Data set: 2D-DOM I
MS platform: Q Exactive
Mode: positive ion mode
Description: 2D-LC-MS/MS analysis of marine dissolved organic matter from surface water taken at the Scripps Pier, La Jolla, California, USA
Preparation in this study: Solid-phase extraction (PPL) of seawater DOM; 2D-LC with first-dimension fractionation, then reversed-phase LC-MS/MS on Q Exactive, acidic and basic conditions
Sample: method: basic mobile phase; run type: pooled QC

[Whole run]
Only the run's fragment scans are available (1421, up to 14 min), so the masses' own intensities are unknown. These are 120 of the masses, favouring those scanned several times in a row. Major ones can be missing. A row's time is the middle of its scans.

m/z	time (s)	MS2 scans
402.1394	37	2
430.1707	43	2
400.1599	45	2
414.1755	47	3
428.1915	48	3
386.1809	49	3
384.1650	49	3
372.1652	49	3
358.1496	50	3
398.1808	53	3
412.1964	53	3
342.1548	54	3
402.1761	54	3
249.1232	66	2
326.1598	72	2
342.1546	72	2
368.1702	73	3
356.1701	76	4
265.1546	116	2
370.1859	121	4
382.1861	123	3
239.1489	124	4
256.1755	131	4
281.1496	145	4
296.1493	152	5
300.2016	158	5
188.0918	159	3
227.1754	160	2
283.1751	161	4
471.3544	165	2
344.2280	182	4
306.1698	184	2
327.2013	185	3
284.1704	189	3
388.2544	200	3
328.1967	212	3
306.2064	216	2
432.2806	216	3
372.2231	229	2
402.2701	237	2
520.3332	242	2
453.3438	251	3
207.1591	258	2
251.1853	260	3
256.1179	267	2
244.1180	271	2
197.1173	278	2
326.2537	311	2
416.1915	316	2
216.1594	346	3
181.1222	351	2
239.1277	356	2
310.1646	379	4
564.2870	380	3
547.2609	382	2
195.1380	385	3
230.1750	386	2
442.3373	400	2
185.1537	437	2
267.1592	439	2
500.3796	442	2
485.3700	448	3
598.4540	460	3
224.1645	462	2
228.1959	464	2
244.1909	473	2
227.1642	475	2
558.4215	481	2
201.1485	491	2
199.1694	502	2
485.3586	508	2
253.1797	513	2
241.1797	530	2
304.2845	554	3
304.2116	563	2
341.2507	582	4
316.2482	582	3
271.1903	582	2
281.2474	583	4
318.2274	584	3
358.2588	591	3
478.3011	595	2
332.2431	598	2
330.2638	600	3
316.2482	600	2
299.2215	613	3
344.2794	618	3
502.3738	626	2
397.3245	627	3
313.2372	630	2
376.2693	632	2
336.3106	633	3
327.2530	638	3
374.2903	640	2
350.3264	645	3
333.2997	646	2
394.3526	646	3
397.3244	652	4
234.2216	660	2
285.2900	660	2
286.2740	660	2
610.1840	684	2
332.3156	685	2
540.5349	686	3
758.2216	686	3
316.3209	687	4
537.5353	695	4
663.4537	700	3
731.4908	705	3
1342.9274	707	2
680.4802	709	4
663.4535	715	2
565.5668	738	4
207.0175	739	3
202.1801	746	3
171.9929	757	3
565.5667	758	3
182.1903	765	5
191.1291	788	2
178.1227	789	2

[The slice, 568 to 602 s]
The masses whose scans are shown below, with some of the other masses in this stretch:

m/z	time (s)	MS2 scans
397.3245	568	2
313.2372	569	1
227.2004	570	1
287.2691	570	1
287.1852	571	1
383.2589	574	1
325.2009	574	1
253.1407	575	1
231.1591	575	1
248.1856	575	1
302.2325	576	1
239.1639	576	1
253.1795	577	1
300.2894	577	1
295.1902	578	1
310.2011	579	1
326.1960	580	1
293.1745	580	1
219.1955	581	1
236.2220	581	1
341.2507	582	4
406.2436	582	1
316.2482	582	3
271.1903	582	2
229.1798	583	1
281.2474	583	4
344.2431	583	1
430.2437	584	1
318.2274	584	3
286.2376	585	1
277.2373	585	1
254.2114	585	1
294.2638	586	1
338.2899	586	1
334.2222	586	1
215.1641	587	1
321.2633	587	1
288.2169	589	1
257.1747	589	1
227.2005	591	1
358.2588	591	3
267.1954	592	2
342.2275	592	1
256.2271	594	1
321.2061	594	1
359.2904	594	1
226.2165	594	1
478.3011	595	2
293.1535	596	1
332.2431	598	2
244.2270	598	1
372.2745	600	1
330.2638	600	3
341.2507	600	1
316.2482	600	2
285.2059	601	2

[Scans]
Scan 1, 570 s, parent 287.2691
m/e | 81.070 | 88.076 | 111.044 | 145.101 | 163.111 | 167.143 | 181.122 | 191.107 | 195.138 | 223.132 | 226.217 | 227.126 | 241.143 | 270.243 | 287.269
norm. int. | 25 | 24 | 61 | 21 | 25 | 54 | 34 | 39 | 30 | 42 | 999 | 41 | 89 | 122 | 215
C16H35N2O2+; most likely C16H34N2O2 as [M+H]+. No structure assigned.
Fragment ions: m/z 287.269 C16H35N2O2+ precursor; m/z 270.243 C16H32NO2+ (loss of NH3); m/z 226.217 C14H28NO+ (loss of C2H7NO); m/z 111.044 C6H7O2+

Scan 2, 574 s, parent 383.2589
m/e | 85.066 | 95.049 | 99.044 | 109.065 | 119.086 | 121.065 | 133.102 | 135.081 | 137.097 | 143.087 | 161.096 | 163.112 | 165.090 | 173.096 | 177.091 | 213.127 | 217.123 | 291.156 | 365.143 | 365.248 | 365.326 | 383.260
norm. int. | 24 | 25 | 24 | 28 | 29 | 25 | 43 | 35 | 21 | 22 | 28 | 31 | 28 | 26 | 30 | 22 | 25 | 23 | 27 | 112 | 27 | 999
Tentative composition C25H35O3+.
Fragment ions: m/z 383.260 C25H35O3+ precursor; m/z 365.248 C25H33O2+ (loss of H2O); m/z 217.123 C14H17O2+; m/z 177.091 C11H13O2+; m/z 173.096 C12H13O+; m/z 163.112 C11H15O+; m/z 161.096 C11H13O+; m/z 143.087 C11H11+; m/z 137.097 C9H13O+; m/z 135.081 C9H11O+; m/z 133.102 C10H13+; m/z 121.065 C8H9O+; m/z 119.086 C9H11+; m/z 109.065 C7H9O+; m/z 99.044 C5H7O2+; m/z 95.049 C6H7O+; m/z 85.066 C5H9O+

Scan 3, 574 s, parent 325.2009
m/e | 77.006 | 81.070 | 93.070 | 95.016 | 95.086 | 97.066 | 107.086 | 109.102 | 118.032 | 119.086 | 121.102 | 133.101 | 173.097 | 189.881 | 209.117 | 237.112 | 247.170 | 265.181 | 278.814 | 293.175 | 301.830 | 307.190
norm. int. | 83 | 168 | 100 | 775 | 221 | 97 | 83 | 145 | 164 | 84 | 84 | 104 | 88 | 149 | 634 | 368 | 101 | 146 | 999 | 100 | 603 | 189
Tentative composition C18H29O5+.

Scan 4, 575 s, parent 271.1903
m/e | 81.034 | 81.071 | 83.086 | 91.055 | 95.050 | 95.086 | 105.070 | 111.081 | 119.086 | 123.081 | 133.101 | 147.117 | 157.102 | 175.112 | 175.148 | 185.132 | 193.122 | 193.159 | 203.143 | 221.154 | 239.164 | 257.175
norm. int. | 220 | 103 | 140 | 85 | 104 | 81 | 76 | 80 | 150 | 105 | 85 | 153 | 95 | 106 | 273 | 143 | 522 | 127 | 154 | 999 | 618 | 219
C15H27O4+; most likely C15H26O4 as [M+H]+. No structure assigned.
Fragment ions: m/z 257.175 C14H25O4+ (loss of CH2); m/z 239.164 C14H23O3+ (loss of CH4O); m/z 221.154 C14H21O2+; m/z 203.143 C14H19O+; m/z 193.159 C13H21O+ (loss of C2H6O3); m/z 193.122 C12H17O2+; m/z 185.132 C14H17+; m/z 175.148 C13H19+; m/z 175.112 C12H15O+; m/z 157.102 C12H13+; m/z 147.117 C11H15+; m/z 133.101 C10H13+; m/z 123.081 C8H11O+; m/z 119.086 C9H11+; m/z 111.081 C7H11O+; m/z 105.070 C8H9+; m/z 95.086 C7H11+; m/z 95.050 C6H7O+; m/z 91.055 C7H7+; m/z 83.086 C6H11+; m/z 81.071 C6H9+; m/z 81.034 C5H5O+

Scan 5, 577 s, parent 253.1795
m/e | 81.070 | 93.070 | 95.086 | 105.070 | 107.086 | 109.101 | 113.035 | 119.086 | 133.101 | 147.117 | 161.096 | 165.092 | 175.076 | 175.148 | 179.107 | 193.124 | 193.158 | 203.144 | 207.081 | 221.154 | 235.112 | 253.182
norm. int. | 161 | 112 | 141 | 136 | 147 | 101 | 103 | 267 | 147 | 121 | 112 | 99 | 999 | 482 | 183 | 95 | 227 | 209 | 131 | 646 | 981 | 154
Ion formula C15H25O3+; adduct and structure open.
Fragment ions: m/z 253.182 C15H25O3+ precursor; m/z 221.154 C14H21O2+ (loss of CH4O); m/z 203.144 C14H19O+; m/z 193.158 C13H21O+ (loss of C2H4O2); m/z 193.124 C12H17O2+ (loss of C3H8O); m/z 179.107 C11H15O2+ (loss of C4H10O); m/z 175.148 C13H19+ (loss of C2H6O3); m/z 165.092 C10H13O2+ (loss of C5H12O); m/z 147.117 C11H15+; m/z 133.101 C10H13+; m/z 119.086 C9H11+; m/z 109.101 C8H13+; m/z 107.086 C8H11+; m/z 105.070 C8H9+; m/z 95.086 C7H11+; m/z 93.070 C7H9+; m/z 81.070 C6H9+

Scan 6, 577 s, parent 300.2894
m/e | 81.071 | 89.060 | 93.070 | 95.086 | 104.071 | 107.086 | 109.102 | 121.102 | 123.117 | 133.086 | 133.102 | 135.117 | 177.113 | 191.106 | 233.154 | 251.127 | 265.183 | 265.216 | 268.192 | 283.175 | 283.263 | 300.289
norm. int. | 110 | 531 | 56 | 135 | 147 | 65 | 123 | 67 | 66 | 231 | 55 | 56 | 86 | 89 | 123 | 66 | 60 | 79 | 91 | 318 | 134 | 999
Ion formula C18H38NO2+; adduct and structure open.
Fragment ions: m/z 300.289 C18H38NO2+ precursor; m/z 283.263 C18H35O2+ (loss of NH3); m/z 135.117 C10H15+; m/z 133.102 C10H13+; m/z 123.117 C9H15+; m/z 121.102 C9H13+; m/z 109.102 C8H13+; m/z 107.086 C8H11+; m/z 104.071 C4H10NO2+; m/z 95.086 C7H11+; m/z 93.070 C7H9+; m/z 81.071 C6H9+

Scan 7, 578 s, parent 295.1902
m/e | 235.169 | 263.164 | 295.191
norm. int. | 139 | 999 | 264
C17H27O4+; most likely C17H26O4 as [M+H]+. No structure assigned.
Fragment ions: m/z 295.191 C17H27O4+ precursor; m/z 263.164 C16H23O3+ (loss of CH4O); m/z 235.169 C15H23O2+ (loss of C2H4O2)

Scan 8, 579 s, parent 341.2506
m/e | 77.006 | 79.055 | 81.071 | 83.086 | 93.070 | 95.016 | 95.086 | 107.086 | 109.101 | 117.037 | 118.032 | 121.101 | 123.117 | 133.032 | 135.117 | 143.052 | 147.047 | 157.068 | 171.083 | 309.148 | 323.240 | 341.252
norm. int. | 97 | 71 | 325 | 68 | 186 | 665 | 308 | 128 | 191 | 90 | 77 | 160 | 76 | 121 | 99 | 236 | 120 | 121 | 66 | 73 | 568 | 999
Mass differences fit H2O to 323.240. Formula candidates: C20H37O2S+, score 0.78. Assuming C20H37O2S+: peaks explained: 323.240 C20H35OS+, 157.068 C8H13OS+, 147.047 C6H11O2S+, 143.052 C7H11OS+, 135.117 C10H15+, 133.032 C5H9O2S+, 123.117 C9H15+, 121.101 C9H13+, 117.037 C5H9OS+, 109.101 C8H13+, 107.086 C8H11+, 95.086 C7H11+, 95.016 C2H7O2S+, 93.070 C7H9+, 83.086 C6H11+, 81.071 C6H9+, 79.055 C6H7+, 77.006 C2H5OS+. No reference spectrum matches.

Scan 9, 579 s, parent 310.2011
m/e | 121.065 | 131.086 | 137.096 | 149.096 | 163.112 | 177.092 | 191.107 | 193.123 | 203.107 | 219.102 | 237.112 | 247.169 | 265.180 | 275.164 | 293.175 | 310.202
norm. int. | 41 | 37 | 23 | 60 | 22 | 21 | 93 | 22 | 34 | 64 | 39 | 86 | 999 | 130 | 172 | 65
Ion formula C17H28NO4+; adduct and structure open.
Fragment ions: m/z 310.202 C17H28NO4+ precursor; m/z 293.175 C17H25O4+ (loss of NH3); m/z 275.164 C17H23O3+ (loss of H2O + NH3); m/z 265.180 C16H25O3+ (loss of CH3NO); m/z 247.169 C16H23O2+ (loss of CH5NO2); m/z 191.107 C12H15O2+; m/z 149.096 C10H13O+; m/z 121.065 C8H9O+

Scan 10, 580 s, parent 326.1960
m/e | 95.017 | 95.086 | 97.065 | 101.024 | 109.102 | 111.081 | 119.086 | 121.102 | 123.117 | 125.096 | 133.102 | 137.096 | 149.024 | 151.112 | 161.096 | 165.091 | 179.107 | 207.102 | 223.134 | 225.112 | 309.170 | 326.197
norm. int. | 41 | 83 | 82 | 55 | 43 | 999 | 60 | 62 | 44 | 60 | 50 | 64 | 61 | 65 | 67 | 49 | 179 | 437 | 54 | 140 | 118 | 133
Tentative composition C17H28NO5+.
Fragment ions: m/z 326.197 C17H28NO5+ precursor; m/z 309.170 C17H25O5+ (loss of NH3); m/z 225.112 C12H17O4+; m/z 223.134 C13H19O3+; m/z 207.102 C12H15O3+; m/z 179.107 C11H15O2+; m/z 165.091 C10H13O2+; m/z 161.096 C11H13O+; m/z 151.112 C10H15O+; m/z 149.024 C8H5O3+; m/z 137.096 C9H13O+; m/z 133.102 C10H13+; m/z 125.096 C8H13O+; m/z 123.117 C9H15+; m/z 121.102 C9H13+; m/z 119.086 C9H11+; m/z 111.081 C7H11O+; m/z 109.102 C8H13+; m/z 101.024 C4H5O3+; m/z 97.065 C6H9O+; m/z 95.086 C7H11+

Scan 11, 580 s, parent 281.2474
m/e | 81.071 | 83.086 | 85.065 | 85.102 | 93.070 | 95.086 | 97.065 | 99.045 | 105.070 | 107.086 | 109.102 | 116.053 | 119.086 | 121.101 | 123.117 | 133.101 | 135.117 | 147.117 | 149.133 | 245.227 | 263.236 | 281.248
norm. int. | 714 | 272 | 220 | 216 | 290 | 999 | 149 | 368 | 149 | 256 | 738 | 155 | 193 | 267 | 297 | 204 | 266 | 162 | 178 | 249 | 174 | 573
Ion formula C18H33O2+; adduct and structure open. Likely class: Fatty Acyls.
Fragment ions: m/z 281.248 C18H33O2+ precursor; m/z 245.227 C18H29+ (loss of 2 H2O); m/z 149.133 C11H17+; m/z 147.117 C11H15+; m/z 135.117 C10H15+; m/z 133.101 C10H13+; m/z 123.117 C9H15+; m/z 121.101 C9H13+; m/z 119.086 C9H11+; m/z 109.102 C8H13+; m/z 107.086 C8H11+; m/z 105.070 C8H9+; m/z 99.045 C5H7O2+; m/z 97.065 C6H9O+; m/z 95.086 C7H11+; m/z 93.070 C7H9+; m/z 85.102 C6H13+; m/z 85.065 C5H9O+; m/z 83.086 C6H11+; m/z 81.071 C6H9+

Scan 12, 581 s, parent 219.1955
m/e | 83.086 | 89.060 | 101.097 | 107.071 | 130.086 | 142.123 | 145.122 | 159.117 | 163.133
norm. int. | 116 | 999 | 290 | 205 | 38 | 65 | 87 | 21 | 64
Likely 1-[2-(2-butoxyethoxy)ethoxy]butane, CCCCOCCOCCOCCCC (C12H26O3, [M+H]+). Likely class: Organooxygen compounds.
Ranked candidates for C12H26O3 [M+H]+: 71% 1-[2-(2-butoxyethoxy)ethoxy]butane, CCCCOCCOCCOCCCC; 29% other
Fragment ions: m/z 163.133 C8H19O3+ (loss of C4H8); m/z 145.122 C8H17O2+ (loss of C4H10O); m/z 107.071 C4H11O3+; m/z 101.097 C6H13O+; m/z 83.086 C6H11+

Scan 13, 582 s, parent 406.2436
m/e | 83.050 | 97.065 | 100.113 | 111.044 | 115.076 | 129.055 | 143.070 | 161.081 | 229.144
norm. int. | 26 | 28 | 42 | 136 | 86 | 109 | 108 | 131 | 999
C19H36NO8+; most likely C19H32O8 as [M+NH4]+. No structure assigned.
Ranked candidates for C19H32O8 [M+NH4]+: 12% COC(=O)CCCCC(=O)OCC(C)(C)COC(=O)CCCCC(=O)OC (in silico); 88% other
Fragment ions: m/z 229.144 C12H21O4+; m/z 161.081 C7H13O4+; m/z 143.070 C7H11O3+; m/z 129.055 C6H9O3+; m/z 115.076 C6H11O2+; m/z 111.044 C6H7O2+

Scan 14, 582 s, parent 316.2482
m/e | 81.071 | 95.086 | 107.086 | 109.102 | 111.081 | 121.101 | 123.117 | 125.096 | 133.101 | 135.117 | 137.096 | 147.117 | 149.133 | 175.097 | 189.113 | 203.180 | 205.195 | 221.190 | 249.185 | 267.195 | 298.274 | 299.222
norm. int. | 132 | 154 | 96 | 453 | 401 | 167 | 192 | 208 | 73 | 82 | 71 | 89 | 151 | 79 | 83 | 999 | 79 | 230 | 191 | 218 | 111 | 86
Ion formula C17H34NO4+; adduct and structure open.
Fragment ions: m/z 299.222 C17H31O4+ (loss of NH3); m/z 267.195 C16H27O3+; m/z 249.185 C16H25O2+; m/z 221.190 C15H25O+; m/z 205.195 C15H25+; m/z 203.180 C15H23+; m/z 189.113 C9H17O4+; m/z 175.097 C8H15O4+; m/z 149.133 C11H17+; m/z 147.117 C11H15+; m/z 137.096 C9H13O+; m/z 135.117 C10H15+; m/z 133.101 C10H13+; m/z 125.096 C8H13O+; m/z 123.117 C9H15+; m/z 121.101 C9H13+; m/z 111.081 C7H11O+; m/z 109.102 C8H13+; m/z 107.086 C8H11+; m/z 95.086 C7H11+; m/z 81.071 C6H9+

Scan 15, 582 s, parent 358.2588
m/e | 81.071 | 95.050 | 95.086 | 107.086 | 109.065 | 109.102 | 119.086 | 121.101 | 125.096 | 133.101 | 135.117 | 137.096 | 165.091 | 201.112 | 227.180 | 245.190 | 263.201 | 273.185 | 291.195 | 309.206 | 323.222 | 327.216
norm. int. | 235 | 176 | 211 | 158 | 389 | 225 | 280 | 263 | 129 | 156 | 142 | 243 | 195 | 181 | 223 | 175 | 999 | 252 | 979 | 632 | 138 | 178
Ion formula C19H36NO5+; adduct and structure open.
Fragment ions: m/z 323.222 C19H31O4+ (loss of H2O + NH3); m/z 309.206 C18H29O4+; m/z 291.195 C18H27O3+; m/z 273.185 C18H25O2+; m/z 263.201 C17H27O2+; m/z 245.190 C17H25O+; m/z 227.180 C17H23+; m/z 201.112 C10H17O4+; m/z 165.091 C10H13O2+; m/z 137.096 C9H13O+; m/z 135.117 C10H15+; m/z 133.101 C10H13+; m/z 125.096 C8H13O+; m/z 121.101 C9H13+; m/z 119.086 C9H11+; m/z 109.102 C8H13+; m/z 109.065 C7H9O+; m/z 107.086 C8H11+; m/z 95.086 C7H11+; m/z 95.050 C6H7O+; m/z 81.071 C6H9+

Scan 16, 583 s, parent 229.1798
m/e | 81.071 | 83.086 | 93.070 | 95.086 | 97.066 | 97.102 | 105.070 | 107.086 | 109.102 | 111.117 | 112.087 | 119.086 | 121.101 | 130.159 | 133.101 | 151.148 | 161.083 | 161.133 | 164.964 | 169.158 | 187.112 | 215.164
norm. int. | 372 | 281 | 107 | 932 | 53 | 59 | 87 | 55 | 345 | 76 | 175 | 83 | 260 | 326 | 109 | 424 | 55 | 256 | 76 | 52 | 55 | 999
C13H25O3+; most likely C13H24O3 as [M+H]+. No structure assigned. Likely class: Fatty Acyls.
Fragment ions: m/z 215.164 C12H23O3+ (loss of CH2); m/z 169.158 C11H21O+ (loss of C2H4O2); m/z 161.133 C12H17+; m/z 151.148 C11H19+ (loss of C2H6O3); m/z 133.101 C10H13+; m/z 121.101 C9H13+; m/z 119.086 C9H11+; m/z 111.117 C8H15+; m/z 109.102 C8H13+; m/z 107.086 C8H11+; m/z 105.070 C8H9+; m/z 97.102 C7H13+; m/z 97.066 C6H9O+; m/z 95.086 C7H11+; m/z 93.070 C7H9+; m/z 83.086 C6H11+; m/z 81.071 C6H9+

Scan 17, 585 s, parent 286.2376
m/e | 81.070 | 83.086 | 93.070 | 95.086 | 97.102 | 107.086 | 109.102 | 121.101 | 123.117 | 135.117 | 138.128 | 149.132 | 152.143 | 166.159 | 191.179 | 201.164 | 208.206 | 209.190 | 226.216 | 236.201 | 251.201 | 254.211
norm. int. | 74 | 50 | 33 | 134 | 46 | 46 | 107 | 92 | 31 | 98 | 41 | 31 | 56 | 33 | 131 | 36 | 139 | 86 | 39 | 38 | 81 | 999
Ion formula C16H32NO3+; adduct and structure open.
Fragment ions: m/z 254.211 C15H28NO2+ (loss of CH4O); m/z 251.201 C16H27O2+ (loss of H2O + NH3); m/z 209.190 C14H25O+ (loss of C2H7NO2); m/z 208.206 C14H26N+ (loss of C2H6O3); m/z 191.179 C14H23+; m/z 152.143 C10H18N+; m/z 138.128 C9H16N+; m/z 135.117 C10H15+; m/z 121.101 C9H13+; m/z 109.102 C8H13+; m/z 107.086 C8H11+; m/z 97.102 C7H13+; m/z 95.086 C7H11+; m/z 83.086 C6H11+; m/z 81.070 C6H9+

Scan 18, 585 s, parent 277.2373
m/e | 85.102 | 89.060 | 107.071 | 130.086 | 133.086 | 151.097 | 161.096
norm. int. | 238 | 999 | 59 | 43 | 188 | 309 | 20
Ion formula C15H33O4+; adduct and structure open. Likely class: Organooxygen compounds.
Fragment ions: m/z 151.097 C6H15O4+; m/z 107.071 C4H11O3+; m/z 85.102 C6H13+

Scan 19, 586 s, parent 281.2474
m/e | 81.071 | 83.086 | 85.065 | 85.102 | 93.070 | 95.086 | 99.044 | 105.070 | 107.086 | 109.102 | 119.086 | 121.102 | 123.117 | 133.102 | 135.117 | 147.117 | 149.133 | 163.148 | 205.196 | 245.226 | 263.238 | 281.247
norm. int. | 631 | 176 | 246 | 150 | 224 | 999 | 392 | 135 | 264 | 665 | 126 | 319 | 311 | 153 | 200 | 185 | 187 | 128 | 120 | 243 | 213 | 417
Ion formula C18H33O2+; adduct and structure open. Likely class: Fatty Acyls.
Fragment ions: m/z 281.247 C18H33O2+ precursor; m/z 263.238 C18H31O+ (loss of H2O); m/z 245.226 C18H29+ (loss of 2 H2O); m/z 205.196 C15H25+ (loss of C3H8O2); m/z 163.148 C12H19+; m/z 149.133 C11H17+; m/z 147.117 C11H15+; m/z 135.117 C10H15+; m/z 133.102 C10H13+; m/z 123.117 C9H15+; m/z 121.102 C9H13+; m/z 119.086 C9H11+; m/z 109.102 C8H13+; m/z 107.086 C8H11+; m/z 105.070 C8H9+; m/z 99.044 C5H7O2+; m/z 95.086 C7H11+; m/z 93.070 C7H9+; m/z 85.102 C6H13+; m/z 85.065 C5H9O+; m/z 83.086 C6H11+; m/z 81.071 C6H9+

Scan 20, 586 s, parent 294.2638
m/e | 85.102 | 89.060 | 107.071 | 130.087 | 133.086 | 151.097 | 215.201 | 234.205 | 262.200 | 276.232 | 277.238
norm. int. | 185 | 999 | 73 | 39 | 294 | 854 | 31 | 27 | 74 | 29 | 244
C15H36NO4+; most likely C15H32O4 as [M+NH4]+. No structure assigned. Likely class: Organooxygen compounds.
Ranked candidates for C15H32O4 [M+NH4]+: 45% 2-[2-(2-nonoxyethoxy)ethoxy]ethanol, CCCCCCCCCOCCOCCOCCO; 4% 2-[2-[2-(7-methyloctoxy)ethoxy]ethoxy]ethanol, CC(C)CCCCCCOCCOCCOCCO; 51% other
Fragment ions: m/z 277.238 C15H33O4+ (loss of NH3); m/z 151.097 C6H15O4+; m/z 107.071 C4H11O3+; m/z 85.102 C6H13+

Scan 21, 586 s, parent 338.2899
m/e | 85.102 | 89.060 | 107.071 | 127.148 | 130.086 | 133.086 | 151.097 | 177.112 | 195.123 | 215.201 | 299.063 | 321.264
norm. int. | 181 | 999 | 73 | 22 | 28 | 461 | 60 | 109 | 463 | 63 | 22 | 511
C17H40NO5+; most likely C17H36O5 as [M+NH4]+. No structure assigned. Likely class: Organooxygen compounds.
Ranked candidates for C17H36O5 [M+NH4]+: 34% 2-[2-[2-(2-nonoxyethoxy)ethoxy]ethoxy]ethanol, CCCCCCCCCOCCOCCOCCOCCO; 6% 2-[2-[2-[2-(7-methyloctoxy)ethoxy]ethoxy]ethoxy]ethanol, CC(C)CCCCCCOCCOCCOCCOCCO; 60% other
Fragment ions: m/z 321.264 C17H37O5+ (loss of NH3); m/z 195.123 C8H19O5+; m/z 151.097 C6H15O4+; m/z 107.071 C4H11O3+; m/z 85.102 C6H13+

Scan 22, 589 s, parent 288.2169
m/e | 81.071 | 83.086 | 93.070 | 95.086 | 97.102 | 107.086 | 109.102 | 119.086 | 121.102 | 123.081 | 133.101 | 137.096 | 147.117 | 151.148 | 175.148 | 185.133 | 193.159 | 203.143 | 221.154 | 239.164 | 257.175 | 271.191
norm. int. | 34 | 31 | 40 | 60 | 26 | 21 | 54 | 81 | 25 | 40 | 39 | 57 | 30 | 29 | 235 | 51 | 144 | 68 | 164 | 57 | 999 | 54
Ion formula C15H30NO4+; adduct and structure open.
Fragment ions: m/z 271.191 C15H27O4+ (loss of NH3); m/z 257.175 C14H25O4+ (loss of CH5N); m/z 239.164 C14H23O3+; m/z 221.154 C14H21O2+; m/z 203.143 C14H19O+; m/z 193.159 C13H21O+; m/z 185.133 C14H17+; m/z 175.148 C13H19+; m/z 137.096 C9H13O+; m/z 123.081 C8H11O+; m/z 119.086 C9H11+; m/z 109.102 C8H13+; m/z 95.086 C7H11+

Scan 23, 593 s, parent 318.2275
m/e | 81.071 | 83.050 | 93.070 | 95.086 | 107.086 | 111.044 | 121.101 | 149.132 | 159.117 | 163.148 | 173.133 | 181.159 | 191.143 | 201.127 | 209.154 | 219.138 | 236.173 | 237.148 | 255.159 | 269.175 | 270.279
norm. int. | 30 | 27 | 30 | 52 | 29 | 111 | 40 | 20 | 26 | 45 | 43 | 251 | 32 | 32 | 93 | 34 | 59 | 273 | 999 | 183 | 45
C16H32NO5+; most likely C16H28O5 as [M+NH4]+. No structure assigned.
Fragment ions: m/z 269.175 C15H25O4+; m/z 255.159 C14H23O4+; m/z 237.148 C14H21O3+; m/z 209.154 C13H21O2+; m/z 181.159 C12H21O+; m/z 173.133 C13H17+; m/z 163.148 C12H19+; m/z 121.101 C9H13+; m/z 111.044 C6H7O2+; m/z 95.086 C7H11+

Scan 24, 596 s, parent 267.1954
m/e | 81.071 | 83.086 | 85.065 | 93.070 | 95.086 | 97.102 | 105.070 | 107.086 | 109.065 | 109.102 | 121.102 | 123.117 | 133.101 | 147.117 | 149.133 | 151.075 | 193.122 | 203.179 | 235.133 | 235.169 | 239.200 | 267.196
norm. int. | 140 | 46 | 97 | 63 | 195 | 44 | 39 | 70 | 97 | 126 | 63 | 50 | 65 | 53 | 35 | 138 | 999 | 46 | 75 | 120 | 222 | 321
Ion formula C16H27O3+; adduct and structure open.
Fragment ions: m/z 267.196 C16H27O3+ precursor; m/z 239.200 C15H27O2+ (loss of CO); m/z 193.122 C12H17O2+ (loss of C4H10O); m/z 151.075 C9H11O2+; m/z 147.117 C11H15+; m/z 133.101 C10H13+; m/z 123.117 C9H15+; m/z 121.102 C9H13+; m/z 109.102 C8H13+; m/z 109.065 C7H9O+; m/z 107.086 C8H11+; m/z 97.102 C7H13+; m/z 95.086 C7H11+; m/z 93.070 C7H9+; m/z 85.065 C5H9O+; m/z 83.086 C6H11+; m/z 81.071 C6H9+

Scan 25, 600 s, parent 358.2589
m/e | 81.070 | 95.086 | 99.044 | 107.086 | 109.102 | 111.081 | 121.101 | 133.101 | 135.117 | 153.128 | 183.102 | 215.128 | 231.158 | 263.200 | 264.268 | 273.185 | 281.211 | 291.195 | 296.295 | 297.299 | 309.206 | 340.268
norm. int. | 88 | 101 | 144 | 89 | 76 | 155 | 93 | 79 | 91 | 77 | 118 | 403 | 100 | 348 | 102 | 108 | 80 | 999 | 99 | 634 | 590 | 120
C19H36NO5+; most likely C19H32O5 as [M+NH4]+. No structure assigned.
Fragment ions: m/z 291.195 C18H27O3+; m/z 281.211 C17H29O3+ (loss of C2H7NO2); m/z 273.185 C18H25O2+; m/z 263.200 C17H27O2+; m/z 215.128 C11H19O4+; m/z 183.102 C10H15O3+; m/z 153.128 C10H17O+; m/z 135.117 C10H15+; m/z 133.101 C10H13+; m/z 121.101 C9H13+; m/z 111.081 C7H11O+; m/z 109.102 C8H13+; m/z 107.086 C8H11+; m/z 99.044 C5H7O2+; m/z 95.086 C7H11+; m/z 81.070 C6H9+

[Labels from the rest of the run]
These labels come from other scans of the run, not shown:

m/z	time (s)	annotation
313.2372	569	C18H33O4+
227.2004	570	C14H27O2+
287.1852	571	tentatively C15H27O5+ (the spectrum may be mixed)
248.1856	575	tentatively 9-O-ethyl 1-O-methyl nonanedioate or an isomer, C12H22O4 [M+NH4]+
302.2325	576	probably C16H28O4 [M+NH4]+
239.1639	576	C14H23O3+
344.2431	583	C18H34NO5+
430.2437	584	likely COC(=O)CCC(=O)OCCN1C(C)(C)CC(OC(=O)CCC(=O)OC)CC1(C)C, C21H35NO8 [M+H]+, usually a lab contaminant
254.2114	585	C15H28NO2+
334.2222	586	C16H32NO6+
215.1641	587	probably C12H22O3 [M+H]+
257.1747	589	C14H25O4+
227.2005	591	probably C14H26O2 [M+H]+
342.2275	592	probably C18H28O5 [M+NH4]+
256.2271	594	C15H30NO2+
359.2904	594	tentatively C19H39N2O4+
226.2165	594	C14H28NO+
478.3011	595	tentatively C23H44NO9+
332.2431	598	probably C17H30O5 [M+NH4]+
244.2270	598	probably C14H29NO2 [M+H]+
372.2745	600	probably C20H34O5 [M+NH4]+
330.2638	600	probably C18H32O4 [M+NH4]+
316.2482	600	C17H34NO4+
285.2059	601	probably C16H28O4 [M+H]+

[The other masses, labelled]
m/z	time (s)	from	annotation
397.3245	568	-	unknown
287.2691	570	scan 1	probably C16H34N2O2 [M+H]+
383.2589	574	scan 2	tentatively C25H35O3+
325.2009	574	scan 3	tentatively C18H29O5+
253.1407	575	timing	probably [M+Na]+ of the molecule that gives 248.1856 (tentatively 9-O-ethyl 1-O-methyl nonanedioate or an isomer)
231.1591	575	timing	probably [M+H]+ of the molecule that gives 248.1856 (tentatively 9-O-ethyl 1-O-methyl nonanedioate or an isomer)
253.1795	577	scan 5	C15H25O3+
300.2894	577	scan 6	C18H38NO2+
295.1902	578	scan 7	probably C17H26O4 [M+H]+
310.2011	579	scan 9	C17H28NO4+
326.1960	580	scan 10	tentatively C17H28NO5+
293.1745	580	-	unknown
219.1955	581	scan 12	likely 1-[2-(2-butoxyethoxy)ethoxy]butane, C12H26O3 [M+H]+, usually a lab contaminant
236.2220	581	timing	probably [M+NH4]+ of the molecule that gives 219.1955 (likely 1-[2-(2-butoxyethoxy)ethoxy]butane), usually a lab contaminant
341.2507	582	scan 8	unknown
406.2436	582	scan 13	probably C19H32O8 [M+NH4]+
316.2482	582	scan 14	C17H34NO4+
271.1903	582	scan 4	probably C15H26O4 [M+H]+
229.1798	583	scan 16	probably C13H24O3 [M+H]+
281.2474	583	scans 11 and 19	C18H33O2+
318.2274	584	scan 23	probably C16H28O5 [M+NH4]+
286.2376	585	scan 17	C16H32NO3+
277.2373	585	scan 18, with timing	probably [M+H]+ of the molecule that gives 294.2638 (C15H32O4)
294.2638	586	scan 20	probably C15H32O4 [M+NH4]+
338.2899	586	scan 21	probably C17H36O5 [M+NH4]+
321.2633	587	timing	probably [M+H]+ of the molecule that gives 338.2899 (C17H36O5)
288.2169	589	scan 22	C15H30NO4+
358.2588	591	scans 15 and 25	probably C19H32O5 [M+NH4]+
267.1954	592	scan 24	C16H27O3+
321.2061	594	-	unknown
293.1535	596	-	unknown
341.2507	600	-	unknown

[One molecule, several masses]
- At 575 s, 3 masses probably come from one molecule, tentatively 9-O-ethyl 1-O-methyl nonanedioate or an isomer (C12H22O4): 248.1856 [M+NH4]+, 231.1591 [M+H]+ and 253.1407 [M+Na]+.
- At 581 s, 2 masses probably come from one molecule, likely 1-[2-(2-butoxyethoxy)ethoxy]butane (C12H26O3), usually a lab contaminant: 219.1955 [M+H]+ and 236.2220 [M+NH4]+.
- At 586 s, 2 masses probably come from one molecule, C15H32O4: 294.2638 [M+NH4]+ and 277.2373 [M+H]+.
- At 586 s, 2 masses probably come from one molecule, C17H36O5: 338.2899 [M+NH4]+ and 321.2633 [M+H]+.